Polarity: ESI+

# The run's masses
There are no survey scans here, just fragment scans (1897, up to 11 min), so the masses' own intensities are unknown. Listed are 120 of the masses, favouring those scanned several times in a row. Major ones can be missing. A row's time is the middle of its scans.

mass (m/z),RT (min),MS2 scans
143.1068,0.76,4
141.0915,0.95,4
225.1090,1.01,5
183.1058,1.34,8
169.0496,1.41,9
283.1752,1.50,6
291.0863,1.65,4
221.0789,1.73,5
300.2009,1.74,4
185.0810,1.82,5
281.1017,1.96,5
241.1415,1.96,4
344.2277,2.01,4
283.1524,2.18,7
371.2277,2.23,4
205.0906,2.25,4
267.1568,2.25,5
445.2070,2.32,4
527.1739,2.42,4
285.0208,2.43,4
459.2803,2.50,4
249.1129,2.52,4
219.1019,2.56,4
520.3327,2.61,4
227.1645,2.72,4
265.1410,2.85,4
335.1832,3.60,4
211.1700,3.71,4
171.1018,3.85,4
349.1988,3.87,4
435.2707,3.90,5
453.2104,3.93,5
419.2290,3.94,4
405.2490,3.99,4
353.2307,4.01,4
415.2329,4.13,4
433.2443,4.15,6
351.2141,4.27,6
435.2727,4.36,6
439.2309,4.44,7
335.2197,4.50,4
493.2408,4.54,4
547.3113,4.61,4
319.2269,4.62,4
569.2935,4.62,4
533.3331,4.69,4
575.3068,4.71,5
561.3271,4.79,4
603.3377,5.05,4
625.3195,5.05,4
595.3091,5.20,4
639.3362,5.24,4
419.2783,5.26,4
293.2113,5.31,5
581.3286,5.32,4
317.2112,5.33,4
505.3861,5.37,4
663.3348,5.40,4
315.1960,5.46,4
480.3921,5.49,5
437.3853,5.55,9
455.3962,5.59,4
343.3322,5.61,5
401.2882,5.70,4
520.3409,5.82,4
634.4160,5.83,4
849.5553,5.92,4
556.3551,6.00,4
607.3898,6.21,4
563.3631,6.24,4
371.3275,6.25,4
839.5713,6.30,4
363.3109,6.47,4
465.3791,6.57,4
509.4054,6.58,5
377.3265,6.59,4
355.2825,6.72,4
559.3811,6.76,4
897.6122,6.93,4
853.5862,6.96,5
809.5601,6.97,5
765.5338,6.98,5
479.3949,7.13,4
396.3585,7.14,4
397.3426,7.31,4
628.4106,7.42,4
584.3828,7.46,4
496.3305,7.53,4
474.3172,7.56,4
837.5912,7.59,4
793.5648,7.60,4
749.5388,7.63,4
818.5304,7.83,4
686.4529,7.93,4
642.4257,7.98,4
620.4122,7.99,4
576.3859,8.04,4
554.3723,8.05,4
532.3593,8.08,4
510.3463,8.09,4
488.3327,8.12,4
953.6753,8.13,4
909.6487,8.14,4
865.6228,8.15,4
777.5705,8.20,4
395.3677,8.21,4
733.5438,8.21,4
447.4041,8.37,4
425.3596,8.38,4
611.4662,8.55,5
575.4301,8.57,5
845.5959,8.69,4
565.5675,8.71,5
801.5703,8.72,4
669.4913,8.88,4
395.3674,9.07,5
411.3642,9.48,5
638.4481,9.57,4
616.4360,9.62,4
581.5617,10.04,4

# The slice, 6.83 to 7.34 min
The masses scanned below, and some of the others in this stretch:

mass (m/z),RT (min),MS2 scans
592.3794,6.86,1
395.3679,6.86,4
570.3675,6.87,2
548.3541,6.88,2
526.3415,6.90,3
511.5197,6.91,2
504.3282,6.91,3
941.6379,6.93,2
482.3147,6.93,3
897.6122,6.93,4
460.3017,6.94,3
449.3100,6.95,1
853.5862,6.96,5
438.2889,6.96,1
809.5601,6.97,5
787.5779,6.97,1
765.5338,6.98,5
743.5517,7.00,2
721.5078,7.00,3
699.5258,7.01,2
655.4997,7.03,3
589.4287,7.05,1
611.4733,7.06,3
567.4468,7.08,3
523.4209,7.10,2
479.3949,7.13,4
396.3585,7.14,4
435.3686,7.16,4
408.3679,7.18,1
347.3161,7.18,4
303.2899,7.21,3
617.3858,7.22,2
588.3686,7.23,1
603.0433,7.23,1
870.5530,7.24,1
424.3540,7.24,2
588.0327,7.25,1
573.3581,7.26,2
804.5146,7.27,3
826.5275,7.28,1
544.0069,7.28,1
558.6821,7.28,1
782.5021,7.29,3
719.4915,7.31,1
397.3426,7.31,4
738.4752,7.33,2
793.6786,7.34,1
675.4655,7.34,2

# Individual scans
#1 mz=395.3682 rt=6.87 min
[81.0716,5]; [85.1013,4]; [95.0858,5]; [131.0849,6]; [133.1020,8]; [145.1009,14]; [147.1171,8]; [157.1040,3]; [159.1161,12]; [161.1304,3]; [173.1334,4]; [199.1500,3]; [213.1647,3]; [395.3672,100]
Ion formula probably C29H47+. Likely class: Steroids and steroid derivatives.
Candidates, with the chance of each: Ikshusterol, CCC(CCC(C)C1CCC2C3C(O)C=C4CC(O)CCC4(C)C3CCC12C)C(C)C as [M+H-2H2O]+ 0.19; Stigmast-4-ene-3,6-diol, CCC(CCC(C)C1CCC2C3CC(O)C4=CC(O)CCC4(C)C3CCC12C)C(C)C as [M+H-2H2O]+ 0.04; CCC(CCC(C)C1CCC2C3C=CC4=CC=CCC4(C)C3CCC12C)C(C)C as [M+H]+ 0.04; something else 0.73
Peak formulas, by exact mass: m/z 85.1013 C6H13+; m/z 95.0858 C7H11+; m/z 131.0849 C10H11+; m/z 145.1009 C11H13+; m/z 147.1171 C11H15+; m/z 159.1161 C12H15+; m/z 395.3672 precursor

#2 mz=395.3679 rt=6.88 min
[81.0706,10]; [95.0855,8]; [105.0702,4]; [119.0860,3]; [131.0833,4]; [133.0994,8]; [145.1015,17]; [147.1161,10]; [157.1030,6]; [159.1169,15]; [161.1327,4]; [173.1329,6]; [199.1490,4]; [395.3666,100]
Ion formula probably C29H47+. Likely class: Steroids and steroid derivatives.
Candidates, with the chance of each: Ikshusterol, CCC(CCC(C)C1CCC2C3C(O)C=C4CC(O)CCC4(C)C3CCC12C)C(C)C as [M+H-2H2O]+ 0.19; Stigmast-4-ene-3,6-diol, CCC(CCC(C)C1CCC2C3CC(O)C4=CC(O)CCC4(C)C3CCC12C)C(C)C as [M+H-2H2O]+ 0.04; CCC(CCC(C)C1CCC2C3C=CC4=CC=CCC4(C)C3CCC12C)C(C)C as [M+H]+ 0.04; something else 0.73
Peak formulas, by exact mass: m/z 81.0706 C6H9+; m/z 95.0855 C7H11+; m/z 105.0702 C8H9+; m/z 119.0860 C9H11+; m/z 145.1015 C11H13+; m/z 147.1161 C11H15+; m/z 159.1169 C12H15+; m/z 161.1327 C12H17+; m/z 173.1329 C13H17+; m/z 395.3666 precursor

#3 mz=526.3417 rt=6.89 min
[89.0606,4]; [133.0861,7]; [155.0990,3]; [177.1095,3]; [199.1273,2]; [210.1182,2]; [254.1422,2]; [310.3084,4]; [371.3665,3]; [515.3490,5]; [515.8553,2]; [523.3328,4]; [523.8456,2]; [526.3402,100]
By mass alone: 133.0861 C6H13O3+. Possible markers: 133.0861 (polyethylene glycol unit).

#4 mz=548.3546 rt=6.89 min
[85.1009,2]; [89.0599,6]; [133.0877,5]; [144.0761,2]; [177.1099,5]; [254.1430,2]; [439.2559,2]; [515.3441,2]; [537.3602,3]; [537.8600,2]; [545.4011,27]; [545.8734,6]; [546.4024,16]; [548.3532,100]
By mass alone: 144.0761 C5H10N3O2+, 89.0599 C4H9O2+, 85.1009 C6H13+. Possible markers: 89.0599 (polyethylene glycol unit).

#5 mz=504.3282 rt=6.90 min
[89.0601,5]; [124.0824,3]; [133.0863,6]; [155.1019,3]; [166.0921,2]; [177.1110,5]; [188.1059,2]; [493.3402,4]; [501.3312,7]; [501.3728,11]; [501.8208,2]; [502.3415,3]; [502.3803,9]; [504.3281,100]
By mass alone: 133.0863 C6H13O3+, 89.0601 C4H9O2+. Possible markers: 133.0863 (polyethylene glycol unit), 89.0601 (polyethylene glycol unit).

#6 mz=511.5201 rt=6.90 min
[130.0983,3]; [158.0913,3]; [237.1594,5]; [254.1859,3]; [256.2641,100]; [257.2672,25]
The ion at 256.2641 would be the monomer if this is a proton-bound dimer. Ranked ion formulas (unconfirmed): C32H67N2O2+, score 0.77. The first would be C32H66N2O2 as [M+H]+.

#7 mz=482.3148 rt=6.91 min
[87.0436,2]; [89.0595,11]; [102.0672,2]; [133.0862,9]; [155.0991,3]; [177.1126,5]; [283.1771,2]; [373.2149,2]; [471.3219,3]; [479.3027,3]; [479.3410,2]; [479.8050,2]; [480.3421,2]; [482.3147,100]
By mass alone: 133.0862 C6H13O3+, 89.0595 C4H9O2+, 87.0436 C4H7O2+. Possible markers: 133.0862 (polyethylene glycol unit), 89.0595 (polyethylene glycol unit).

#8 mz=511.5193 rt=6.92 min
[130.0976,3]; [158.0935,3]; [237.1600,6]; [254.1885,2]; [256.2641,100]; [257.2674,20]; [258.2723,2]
The ion at 256.2641 would be the monomer if this is a proton-bound dimer. Ranked ion formulas (unconfirmed): C32H67N2O2+, score 0.53. The first would be C32H66N2O2 as [M+H]+.

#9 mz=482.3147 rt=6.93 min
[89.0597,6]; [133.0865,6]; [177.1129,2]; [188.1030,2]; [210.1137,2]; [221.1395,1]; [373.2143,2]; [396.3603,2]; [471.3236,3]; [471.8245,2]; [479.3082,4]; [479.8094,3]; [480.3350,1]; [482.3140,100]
By mass alone: 89.0597 C4H9O2+. Possible markers: 89.0597 (polyethylene glycol unit).

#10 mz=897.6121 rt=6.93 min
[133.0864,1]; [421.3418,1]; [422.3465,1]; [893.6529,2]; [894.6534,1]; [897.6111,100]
Ion formula probably C44H90NaO16+. Another ion of the same compound would help confirm this.

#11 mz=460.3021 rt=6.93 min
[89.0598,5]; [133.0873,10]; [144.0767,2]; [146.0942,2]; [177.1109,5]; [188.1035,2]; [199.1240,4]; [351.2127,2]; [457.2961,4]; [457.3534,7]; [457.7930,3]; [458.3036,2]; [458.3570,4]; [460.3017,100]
By mass alone: 144.0767 C5H10N3O2+, 89.0598 C4H9O2+. Possible markers: 89.0598 (polyethylene glycol unit).

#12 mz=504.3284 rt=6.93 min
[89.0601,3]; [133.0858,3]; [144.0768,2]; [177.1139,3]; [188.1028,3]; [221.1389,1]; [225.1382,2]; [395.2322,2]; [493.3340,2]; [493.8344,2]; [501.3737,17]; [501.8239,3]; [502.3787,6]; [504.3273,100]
By mass alone: 133.0858 C6H13O3+, 89.0601 C4H9O2+. Possible markers: 133.0858 (polyethylene glycol unit), 89.0601 (polyethylene glycol unit).

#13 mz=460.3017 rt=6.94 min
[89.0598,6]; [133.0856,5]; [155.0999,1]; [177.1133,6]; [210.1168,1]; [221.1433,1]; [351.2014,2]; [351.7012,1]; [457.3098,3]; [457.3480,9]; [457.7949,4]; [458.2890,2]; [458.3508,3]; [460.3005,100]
By mass alone: 133.0856 C6H13O3+, 89.0598 C4H9O2+. Possible markers: 133.0856 (polyethylene glycol unit), 89.0598 (polyethylene glycol unit).

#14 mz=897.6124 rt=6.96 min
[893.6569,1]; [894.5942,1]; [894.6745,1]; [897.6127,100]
Ion formula probably C44H90NaO16+. Another ion of the same compound would help confirm this.

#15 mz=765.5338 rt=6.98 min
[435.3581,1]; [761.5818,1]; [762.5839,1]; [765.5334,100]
Ion formula probably C38H78NaO13+. Another ion of the same compound would help confirm this.

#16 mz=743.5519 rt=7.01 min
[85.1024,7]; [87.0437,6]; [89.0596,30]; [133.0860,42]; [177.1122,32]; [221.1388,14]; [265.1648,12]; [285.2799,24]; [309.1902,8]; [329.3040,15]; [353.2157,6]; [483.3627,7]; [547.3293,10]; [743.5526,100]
Likely formula C38H78O13 ([M+H]+, ion C38H79O13+). Likely class: Organooxygen compounds.
Candidates for C38H78O13 [M+H]+, with the chance of each: CCCCCCCCCCCCCCOCCOCCOCCOCCOCCOCCOCCOCCOCCOCCOCCOCCO 0.46; something else 0.54
Peak formulas, by exact mass: m/z 87.0437 C4H7O2+; m/z 89.0596 C4H9O2+; m/z 133.0860 C6H13O3+; m/z 177.1122 C8H17O4+; m/z 221.1388 C10H21O5+; m/z 265.1648 C12H25O6+; m/z 309.1902 C14H29O7+; m/z 329.3040 C20H41O3+; m/z 353.2157 C16H33O8+; m/z 547.3293 C24H51O13+ (C14H28 lost); m/z 743.5526 precursor

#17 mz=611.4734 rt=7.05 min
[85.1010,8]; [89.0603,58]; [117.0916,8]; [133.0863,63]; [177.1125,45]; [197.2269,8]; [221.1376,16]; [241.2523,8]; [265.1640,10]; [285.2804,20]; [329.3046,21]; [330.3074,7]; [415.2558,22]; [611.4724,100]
[M+H]+ of C32H66O10; probably CCCCCCCCCCCCCCOCCOCCOCCOCCOCCOCCOCCOCCOCCO or a near isomer. Likely class: Organooxygen compounds.
Peak formulas, by exact mass: m/z 85.1010 C6H13+; m/z 89.0603 C4H9O2+; m/z 117.0916 C6H13O2+; m/z 133.0863 C6H13O3+; m/z 177.1125 C8H17O4+; m/z 197.2269 C14H29+; m/z 221.1376 C10H21O5+; m/z 241.2523 C16H33O+; m/z 265.1640 C12H25O6+; m/z 329.3046 C20H41O3+; m/z 611.4724 precursor

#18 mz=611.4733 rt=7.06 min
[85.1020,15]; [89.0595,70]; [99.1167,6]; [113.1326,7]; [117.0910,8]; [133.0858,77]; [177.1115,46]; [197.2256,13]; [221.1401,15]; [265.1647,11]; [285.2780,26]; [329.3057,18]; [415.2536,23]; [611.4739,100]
[M+H]+ of C32H66O10; probably CCCCCCCCCCCCCCOCCOCCOCCOCCOCCOCCOCCOCCOCCO or a near isomer.
Peak formulas, by exact mass: m/z 85.1020 C6H13+; m/z 89.0595 C4H9O2+; m/z 99.1167 C7H15+; m/z 113.1326 C8H17+; m/z 117.0910 C6H13O2+; m/z 133.0858 C6H13O3+; m/z 177.1115 C8H17O4+; m/z 197.2256 C14H29+; m/z 265.1647 C12H25O6+; m/z 285.2780 C18H37O2+; m/z 329.3057 C20H41O3+; m/z 415.2536 C18H39O10+ (C14H28 lost); m/z 611.4739 precursor

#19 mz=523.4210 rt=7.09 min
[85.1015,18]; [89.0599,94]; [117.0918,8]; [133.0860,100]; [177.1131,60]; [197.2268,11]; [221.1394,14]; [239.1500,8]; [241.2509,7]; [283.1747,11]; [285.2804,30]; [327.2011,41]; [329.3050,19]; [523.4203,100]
Likely formula C28H58O8 ([M+H]+, ion C28H59O8+). This scan alone may not settle the call.
Candidates for C28H58O8 [M+H]+, with the chance of each: CCCCCCCCCCCCCCOCCOCCOCCOCCOCCOCCOCCO 0.35; CCCCCCCCOCCOCCOCCOCCOCCOCCOCCOCCCCCC 0.03; something else 0.62
Peak formulas, by exact mass: m/z 85.1015 C6H13+; m/z 117.0918 C6H13O2+; m/z 197.2268 C14H29+; m/z 283.1747 C12H27O7+; m/z 327.2011 C14H31O8+ (C14H28 lost); m/z 329.3050 C20H41O3+ (C8H18O5 lost); m/z 523.4203 precursor

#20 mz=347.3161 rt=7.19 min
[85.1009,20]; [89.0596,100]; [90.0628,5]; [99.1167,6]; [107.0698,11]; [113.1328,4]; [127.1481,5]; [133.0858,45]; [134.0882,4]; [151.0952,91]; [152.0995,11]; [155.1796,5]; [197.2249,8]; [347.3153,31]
[M+H]+ of C20H42O4; probably 2-[2-(2-tetradecoxyethoxy)ethoxy]ethanol, CCCCCCCCCCCCCCOCCOCCOCCO or a near isomer. Likely class: Organooxygen compounds.
Peak formulas, by exact mass: m/z 85.1009 C6H13+; m/z 99.1167 C7H15+; m/z 107.0698 C4H11O3+; m/z 127.1481 C9H19+; m/z 155.1796 C11H23+ (C9H20O4 lost)

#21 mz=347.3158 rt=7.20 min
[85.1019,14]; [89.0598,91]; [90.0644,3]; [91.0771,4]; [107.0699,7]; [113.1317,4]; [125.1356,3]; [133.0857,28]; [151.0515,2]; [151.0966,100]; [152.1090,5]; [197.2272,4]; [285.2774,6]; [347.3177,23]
[M+H]+ of C20H42O4; probably 2-[2-(2-tetradecoxyethoxy)ethoxy]ethanol, CCCCCCCCCCCCCCOCCOCCOCCO or a near isomer.
Peak formulas, by exact mass: m/z 85.1019 C6H13+; m/z 107.0699 C4H11O3+; m/z 151.0966 C6H15O4+ (C14H28 lost); m/z 285.2774 C18H37O2+ (C2H6O2 lost); m/z 347.3177 precursor

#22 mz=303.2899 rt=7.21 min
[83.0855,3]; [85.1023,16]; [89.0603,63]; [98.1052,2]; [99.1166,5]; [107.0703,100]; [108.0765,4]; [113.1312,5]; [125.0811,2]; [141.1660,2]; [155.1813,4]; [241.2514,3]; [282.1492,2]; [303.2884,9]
Ion formula probably C18H39O3+. This scan alone may not settle the call.
Candidates for C18H38O3 [M+H]+, with the chance of each: 2-(2-tetradecoxyethoxy)ethanol, CCCCCCCCCCCCCCOCCOCCO 0.10; 2-methoxy-3-tetradecoxypropan-1-ol, CCCCCCCCCCCCCCOCC(CO)OC 0.06; 2-(2-tetradecan-4-yloxyethoxy)ethanol, CCCCCCCCCCC(CCC)OCCOCCO 0.05; 2-(2-tetradecan-7-yloxyethoxy)ethanol, CCCCCCCC(CCCCCC)OCCOCCO 0.03; 2-[2-(8-ethyldodecan-6-yloxy)ethoxy]ethanol, CCCCCC(CC(CC)CCCC)OCCOCCO 0.03; something else 0.73
Peak formulas, by exact mass: m/z 99.1166 C7H15+; m/z 107.0703 C4H11O3+ (C14H28 lost); m/z 303.2884 precursor

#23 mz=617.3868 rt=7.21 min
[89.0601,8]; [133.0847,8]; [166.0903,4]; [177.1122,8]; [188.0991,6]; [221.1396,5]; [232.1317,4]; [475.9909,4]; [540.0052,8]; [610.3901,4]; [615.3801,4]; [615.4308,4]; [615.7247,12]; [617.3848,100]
By mass alone: 89.0601 C4H9O2+. Possible markers: 89.0601 (polyethylene glycol unit).

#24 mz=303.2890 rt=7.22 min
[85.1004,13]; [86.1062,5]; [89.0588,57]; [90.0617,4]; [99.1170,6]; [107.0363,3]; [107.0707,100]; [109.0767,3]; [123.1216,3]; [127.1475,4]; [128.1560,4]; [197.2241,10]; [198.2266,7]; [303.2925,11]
Tentatively 2-(2-tetradecoxyethoxy)ethanol, CCCCCCCCCCCCCCOCCOCCO or a related isomer (C18H38O3, [M+H]+).
Peak formulas, by exact mass: m/z 85.1004 C6H13+; m/z 99.1170 C7H15+; m/z 107.0707 C4H11O3+ (C14H28 lost); m/z 127.1475 C9H19+ (C9H20O3 lost)

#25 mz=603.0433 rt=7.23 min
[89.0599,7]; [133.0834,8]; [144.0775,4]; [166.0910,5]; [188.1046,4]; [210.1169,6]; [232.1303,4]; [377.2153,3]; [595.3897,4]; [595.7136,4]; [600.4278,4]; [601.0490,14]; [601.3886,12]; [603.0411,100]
By mass alone: 89.0599 C4H9O2+. Possible markers: 89.0599 (polyethylene glycol unit).

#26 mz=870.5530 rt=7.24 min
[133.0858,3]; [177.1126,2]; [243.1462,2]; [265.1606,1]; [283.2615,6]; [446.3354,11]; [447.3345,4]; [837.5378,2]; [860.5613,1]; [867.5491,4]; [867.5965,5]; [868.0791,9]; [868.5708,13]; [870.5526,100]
By mass alone: 133.0858 C6H13O3+. Possible markers: 133.0858 (polyethylene glycol unit).

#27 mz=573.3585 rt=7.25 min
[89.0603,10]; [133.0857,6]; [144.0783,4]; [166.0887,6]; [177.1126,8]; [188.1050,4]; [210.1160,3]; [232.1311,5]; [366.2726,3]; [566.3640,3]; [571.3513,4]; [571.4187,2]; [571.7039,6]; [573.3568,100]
By mass alone: 133.0857 C6H13O3+, 89.0603 C4H9O2+. Possible markers: 133.0857 (polyethylene glycol unit), 89.0603 (polyethylene glycol unit).

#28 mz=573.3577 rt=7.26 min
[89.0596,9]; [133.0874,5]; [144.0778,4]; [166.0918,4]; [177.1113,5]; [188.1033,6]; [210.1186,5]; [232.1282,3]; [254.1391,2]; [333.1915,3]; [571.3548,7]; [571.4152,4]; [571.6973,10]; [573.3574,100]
By mass alone: 89.0596 C4H9O2+. Possible markers: 89.0596 (polyethylene glycol unit).

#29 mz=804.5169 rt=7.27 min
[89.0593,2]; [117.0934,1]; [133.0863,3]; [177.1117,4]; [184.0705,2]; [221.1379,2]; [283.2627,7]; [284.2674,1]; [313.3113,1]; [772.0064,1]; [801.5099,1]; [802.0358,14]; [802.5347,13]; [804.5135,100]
By mass alone: 133.0863 C6H13O3+, 89.0593 C4H9O2+. Possible markers: 133.0863 (polyethylene glycol unit).

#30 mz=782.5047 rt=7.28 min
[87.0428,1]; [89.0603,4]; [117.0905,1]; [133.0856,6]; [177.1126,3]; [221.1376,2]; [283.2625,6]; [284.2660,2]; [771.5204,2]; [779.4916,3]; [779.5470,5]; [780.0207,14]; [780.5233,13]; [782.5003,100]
By mass alone: 133.0856 C6H13O3+, 89.0603 C4H9O2+. Possible markers: 133.0856 (polyethylene glycol unit), 89.0603 (polyethylene glycol unit).

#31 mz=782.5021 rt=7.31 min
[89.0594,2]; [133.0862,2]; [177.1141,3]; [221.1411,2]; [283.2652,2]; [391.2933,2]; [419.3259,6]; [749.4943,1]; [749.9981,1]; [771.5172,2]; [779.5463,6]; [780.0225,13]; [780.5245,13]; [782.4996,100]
By mass alone: 133.0862 C6H13O3+, 89.0594 C4H9O2+. Possible markers: 133.0862 (polyethylene glycol unit), 89.0594 (polyethylene glycol unit).

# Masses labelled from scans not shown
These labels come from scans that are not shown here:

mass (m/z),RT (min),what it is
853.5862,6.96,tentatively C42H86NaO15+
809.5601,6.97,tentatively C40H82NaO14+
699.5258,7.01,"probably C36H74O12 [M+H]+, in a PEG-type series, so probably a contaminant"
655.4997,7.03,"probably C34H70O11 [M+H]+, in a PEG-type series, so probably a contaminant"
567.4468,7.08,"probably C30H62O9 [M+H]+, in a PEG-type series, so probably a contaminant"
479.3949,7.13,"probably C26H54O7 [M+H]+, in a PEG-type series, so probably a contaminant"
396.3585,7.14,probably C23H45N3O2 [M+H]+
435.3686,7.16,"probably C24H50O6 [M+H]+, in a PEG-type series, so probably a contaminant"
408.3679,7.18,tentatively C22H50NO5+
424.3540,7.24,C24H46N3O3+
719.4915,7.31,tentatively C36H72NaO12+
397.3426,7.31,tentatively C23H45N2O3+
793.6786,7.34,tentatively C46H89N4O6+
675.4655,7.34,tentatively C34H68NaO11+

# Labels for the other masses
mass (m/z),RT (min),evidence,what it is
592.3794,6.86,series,"likely a PEG-type polymer or detergent, in a series with steps of C2H4O"
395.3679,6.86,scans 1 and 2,tentatively C29H47+
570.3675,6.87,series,"likely a PEG-type polymer or detergent, in a series with steps of C2H4O"
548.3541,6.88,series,"likely a PEG-type polymer or detergent, in a series with steps of C2H4O"
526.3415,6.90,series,"likely a PEG-type polymer or detergent, in a series with steps of C2H4O"
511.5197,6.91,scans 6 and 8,unassigned
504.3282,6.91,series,"likely a PEG-type polymer or detergent, in a series with steps of C2H4O"
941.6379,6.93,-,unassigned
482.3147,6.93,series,"likely a PEG-type polymer or detergent, in a series with steps of C2H4O"
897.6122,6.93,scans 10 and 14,tentatively C44H90NaO16+
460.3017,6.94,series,"likely a PEG-type polymer or detergent, in a series with steps of C2H4O"
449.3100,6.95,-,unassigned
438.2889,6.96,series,"likely a PEG-type polymer or detergent, in a series with steps of C2H4O"
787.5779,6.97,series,"likely a PEG-type polymer or detergent, in a series with steps of C2H4O"
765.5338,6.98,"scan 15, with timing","probably [M+Na]+ of the molecule that gives 743.5517 (C38H78O13), in a PEG-type series, so probably a contaminant"
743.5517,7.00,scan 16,"probably C38H78O13 [M+H]+, in a PEG-type series, so probably a contaminant"
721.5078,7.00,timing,"probably [M+Na]+ of the molecule that gives 699.5258 (C36H74O12), in a PEG-type series, so probably a contaminant"
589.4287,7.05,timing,"probably [M+Na]+ of the molecule that gives 567.4468 (C30H62O9), in a PEG-type series, so probably a contaminant"
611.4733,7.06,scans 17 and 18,"likely CCCCCCCCCCCCCCOCCOCCOCCOCCOCCOCCOCCOCCOCCO or an isomer, C32H66O10 [M+H]+, usually a lab contaminant"
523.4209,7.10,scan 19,"probably C28H58O8 [M+H]+, in a PEG-type series, so probably a contaminant"
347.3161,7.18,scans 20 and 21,"likely 2-[2-(2-tetradecoxyethoxy)ethoxy]ethanol or an isomer, C20H42O4 [M+H]+, usually a lab contaminant"
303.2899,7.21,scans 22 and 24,"tentatively 2-(2-tetradecoxyethoxy)ethanol or an isomer, C18H38O3 [M+H]+, usually a lab contaminant"
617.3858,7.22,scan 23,unassigned
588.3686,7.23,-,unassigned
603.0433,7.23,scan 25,unassigned
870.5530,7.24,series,"likely a PEG-type polymer or detergent, in a series with steps of C2H4O"
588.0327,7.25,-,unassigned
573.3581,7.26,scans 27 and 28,unassigned
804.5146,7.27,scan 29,unassigned
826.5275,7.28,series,"likely a PEG-type polymer or detergent, in a series with steps of C2H4O"
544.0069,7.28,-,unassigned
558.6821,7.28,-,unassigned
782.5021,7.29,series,"likely a PEG-type polymer or detergent, in a series with steps of C2H4O"
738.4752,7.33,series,"likely a PEG-type polymer or detergent, in a series with steps of C2H4O"

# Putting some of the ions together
- At 7.00 min, 2 masses probably come from one molecule, C38H78O13, in a PEG-type series, so probably a contaminant: 743.5517 [M+H]+ and 765.5338 [M+Na]+.
- At 7.01 min, 2 masses probably come from one molecule, C36H74O12, in a PEG-type series, so probably a contaminant: 699.5258 [M+H]+ and 721.5078 [M+Na]+.
- At 7.08 min, 2 masses probably come from one molecule, C30H62O9, in a PEG-type series, so probably a contaminant: 567.4468 [M+H]+ and 589.4287 [M+Na]+.